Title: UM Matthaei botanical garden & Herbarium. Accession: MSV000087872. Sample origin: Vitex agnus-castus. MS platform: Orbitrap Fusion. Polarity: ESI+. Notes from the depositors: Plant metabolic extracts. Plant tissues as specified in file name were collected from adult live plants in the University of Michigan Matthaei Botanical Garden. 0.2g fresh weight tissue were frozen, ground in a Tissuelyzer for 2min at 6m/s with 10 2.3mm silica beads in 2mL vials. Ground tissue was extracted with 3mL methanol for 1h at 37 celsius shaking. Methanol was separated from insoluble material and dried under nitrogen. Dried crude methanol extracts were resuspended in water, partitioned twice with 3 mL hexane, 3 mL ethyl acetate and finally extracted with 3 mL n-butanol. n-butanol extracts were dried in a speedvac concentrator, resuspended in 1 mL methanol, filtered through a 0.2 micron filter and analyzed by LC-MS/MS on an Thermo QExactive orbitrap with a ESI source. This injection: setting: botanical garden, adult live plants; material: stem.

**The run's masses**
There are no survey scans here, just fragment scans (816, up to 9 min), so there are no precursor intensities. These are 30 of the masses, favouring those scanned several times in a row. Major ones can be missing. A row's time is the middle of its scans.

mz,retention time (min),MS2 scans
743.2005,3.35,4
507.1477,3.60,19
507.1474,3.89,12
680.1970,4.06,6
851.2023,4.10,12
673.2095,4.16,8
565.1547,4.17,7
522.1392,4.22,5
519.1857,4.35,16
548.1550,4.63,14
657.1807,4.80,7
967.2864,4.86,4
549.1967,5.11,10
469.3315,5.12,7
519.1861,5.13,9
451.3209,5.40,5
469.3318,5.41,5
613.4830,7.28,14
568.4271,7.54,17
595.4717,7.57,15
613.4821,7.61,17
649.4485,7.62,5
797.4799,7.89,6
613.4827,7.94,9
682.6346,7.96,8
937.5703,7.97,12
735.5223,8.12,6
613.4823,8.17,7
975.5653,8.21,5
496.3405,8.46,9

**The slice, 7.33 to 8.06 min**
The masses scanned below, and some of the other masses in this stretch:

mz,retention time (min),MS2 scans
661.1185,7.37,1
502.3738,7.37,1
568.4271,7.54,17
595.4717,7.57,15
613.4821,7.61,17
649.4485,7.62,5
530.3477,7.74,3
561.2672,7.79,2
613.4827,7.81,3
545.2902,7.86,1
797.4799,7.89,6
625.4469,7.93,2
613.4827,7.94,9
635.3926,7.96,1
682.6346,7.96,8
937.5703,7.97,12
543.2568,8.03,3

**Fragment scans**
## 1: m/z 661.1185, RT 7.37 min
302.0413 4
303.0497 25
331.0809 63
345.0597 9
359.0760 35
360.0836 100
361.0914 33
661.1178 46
Candidate ion formulas, none certain: C33H25O15+ 0.73. Top candidate: [M+H]+ of C33H24O15. If C33H25O15+: assigned product ions: 361.0914 C18H17O8+, 359.0760 C18H15O8+, 345.0597 C17H13O8+, 331.0809 C17H15O7+, 303.0497 C15H11O7+. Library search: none.

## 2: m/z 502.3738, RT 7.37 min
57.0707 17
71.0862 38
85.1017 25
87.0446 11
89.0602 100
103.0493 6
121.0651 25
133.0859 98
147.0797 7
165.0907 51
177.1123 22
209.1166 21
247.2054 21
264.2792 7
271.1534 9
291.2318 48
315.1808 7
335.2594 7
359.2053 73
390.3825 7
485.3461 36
Ion C27H52NO7+, likely [M+NH4]+ of C27H48O7; structure open. Confidence 0.98. Likely class: Benzene and substituted derivatives.
Ranked candidates for C27H48O7 [M+NH4]+:
  CCCCCCC(C)(C)c1ccc(OCCOCCOCCOCCOCCOCCO)cc1, p=0.21
  CCCCCCCCCc1ccc(OCCOCCOCCOCCOCCOCCO)cc1, p=0.14
  none of these, p=0.65
Fragment ions:
  485.3461: C27H49O7+ loss of NH3
  359.2053: C18H31O7+ loss of C9H21N
  315.1808: C16H27O6+ loss of C11H25NO
  271.1534: C14H23O5+
  247.2054: C17H27O+
  209.1166: C12H17O3+
  165.0907: C10H13O2+
  147.0797: C10H11O+
  121.0651: C8H9O+
  87.0446: C4H7O2+
  85.1017: C6H13+
  71.0862: C5H11+
  57.0707: C4H9+

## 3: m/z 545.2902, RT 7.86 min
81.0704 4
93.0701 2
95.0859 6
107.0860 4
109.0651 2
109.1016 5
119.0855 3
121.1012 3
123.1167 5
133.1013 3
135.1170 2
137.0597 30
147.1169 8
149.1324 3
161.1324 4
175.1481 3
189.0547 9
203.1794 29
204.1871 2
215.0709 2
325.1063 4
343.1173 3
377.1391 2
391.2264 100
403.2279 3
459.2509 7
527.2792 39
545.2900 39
Losses from the precursor: H2O to 527.2792. Candidate ion formulas, none certain: C34H41O6+ 0.65; C27H46O9P+ 0.16; C26H45N2O8S+ 0.09. If C34H41O6+: fragment formulas: 527.2792 C34H39O5+, 391.2264 C26H31O3+, 203.1794 C15H23+, 189.0547 C11H9O3+, 147.1169 C11H15+, 137.0597 C8H9O2+, 123.1167 C9H15+, 109.1016 C8H13+, 107.0860 C8H11+, 95.0859 C7H11+, 81.0704 C6H9+. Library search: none.

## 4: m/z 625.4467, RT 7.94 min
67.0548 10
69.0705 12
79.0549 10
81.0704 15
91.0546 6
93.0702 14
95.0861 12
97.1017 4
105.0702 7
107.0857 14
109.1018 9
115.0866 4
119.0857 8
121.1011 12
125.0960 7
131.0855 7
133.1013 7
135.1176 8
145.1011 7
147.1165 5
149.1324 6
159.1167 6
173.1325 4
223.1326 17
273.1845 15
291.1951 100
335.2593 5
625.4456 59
Best ion formula, uncertain: C39H61O6+. Confidence 0.56.
Fragment ions:
  625.4456: C39H61O6+ (precursor)
  335.2593: C21H35O3+
  291.1951: C18H27O3+
  273.1845: C18H25O2+
  223.1326: C13H19O3+
  173.1325: C13H17+
  159.1167: C12H15+
  149.1324: C11H17+
  147.1165: C11H15+
  145.1011: C11H13+
  135.1176: C10H15+
  133.1013: C10H13+
  131.0855: C10H11+
  125.0960: C8H13O+
  121.1011: C9H13+
  119.0857: C9H11+
  109.1018: C8H13+
  107.0857: C8H11+
  105.0702: C8H9+
  95.0861: C7H11+
  93.0702: C7H9+
  91.0546: C7H7+
  81.0704: C6H9+
  79.0549: C6H7+
  69.0705: C5H9+
  67.0548: C5H7+

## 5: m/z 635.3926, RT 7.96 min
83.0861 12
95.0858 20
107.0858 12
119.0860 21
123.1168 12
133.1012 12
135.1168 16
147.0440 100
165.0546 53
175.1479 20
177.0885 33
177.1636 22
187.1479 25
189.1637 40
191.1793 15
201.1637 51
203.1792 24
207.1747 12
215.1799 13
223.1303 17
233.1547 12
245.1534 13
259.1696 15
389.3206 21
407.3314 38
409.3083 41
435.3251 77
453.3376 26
Ion C39H55O7+, likely [M+H]+ of C39H54O7; structure open. Confidence 0.97.
Fragment ions:
  453.3376: C30H45O3+ loss of C9H10O4
  435.3251: C30H43O2+
  407.3314: C29H43O+
  389.3206: C29H41+
  259.1696: C17H23O2+
  245.1534: C16H21O2+
  233.1547: C15H21O2+
  215.1799: C16H23+
  207.1747: C14H23O+
  203.1792: C15H23+
  201.1637: C15H21+
  191.1793: C14H23+
  189.1637: C14H21+
  187.1479: C14H19+
  177.1636: C13H21+
  175.1479: C13H19+
  165.0546: C9H9O3+
  147.0440: C9H7O2+
  135.1168: C10H15+
  133.1012: C10H13+
  123.1168: C9H15+
  119.0860: C9H11+
  107.0858: C8H11+
  95.0858: C7H11+
  83.0861: C6H11+

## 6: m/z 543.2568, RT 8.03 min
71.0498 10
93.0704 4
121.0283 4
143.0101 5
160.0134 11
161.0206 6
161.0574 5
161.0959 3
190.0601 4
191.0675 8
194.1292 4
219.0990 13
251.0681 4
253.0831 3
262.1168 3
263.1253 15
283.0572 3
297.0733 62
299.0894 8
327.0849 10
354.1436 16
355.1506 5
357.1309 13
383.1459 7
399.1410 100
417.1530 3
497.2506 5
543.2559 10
Ion C28H40NaO9+, likely [M+Na]+ of C28H40O9; structure open. Confidence 0.94.
Fragment ions:
  543.2559: C28H40NaO9+ (precursor)
  497.2506: C27H38NaO7+ loss of CH2O2
  399.1410: C20H24NaO7+ loss of C8H16O2
  383.1459: C20H24NaO6+ loss of C8H16O3
  357.1309: C18H22NaO6+ loss of C10H18O3
  355.1506: C19H24NaO5+ loss of C9H16O4
  354.1436: C19H23NaO5+•
  327.0849: C16H16NaO6+
  299.0894: C15H16NaO5+
  297.0733: C15H14NaO5+
  263.1253: C13H20NaO4+
  251.0681: C14H12NaO3+
  219.0990: C11H16NaO3+
  191.0675: C9H12NaO3+
  161.0574: C8H10NaO2+
  161.0206: C7H6NaO3+
  160.0134: C7H5NaO3+•
  143.0101: C7H4NaO2+
  121.0283: C7H5O2+
  71.0498: C4H7O+

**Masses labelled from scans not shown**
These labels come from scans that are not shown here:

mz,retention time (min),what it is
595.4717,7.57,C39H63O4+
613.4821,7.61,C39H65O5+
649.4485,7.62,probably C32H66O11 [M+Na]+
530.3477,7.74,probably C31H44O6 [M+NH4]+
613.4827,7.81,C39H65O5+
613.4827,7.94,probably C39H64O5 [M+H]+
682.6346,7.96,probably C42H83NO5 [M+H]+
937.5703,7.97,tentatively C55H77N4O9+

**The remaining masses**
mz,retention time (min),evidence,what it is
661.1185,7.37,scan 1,unassigned
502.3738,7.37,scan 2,probably C27H48O7 [M+NH4]+
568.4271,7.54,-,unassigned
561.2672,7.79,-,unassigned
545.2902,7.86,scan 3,unassigned
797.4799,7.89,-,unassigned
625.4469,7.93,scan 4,tentatively C39H61O6+
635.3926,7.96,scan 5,probably C39H54O7 [M+H]+
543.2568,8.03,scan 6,probably C28H40O9 [M+Na]+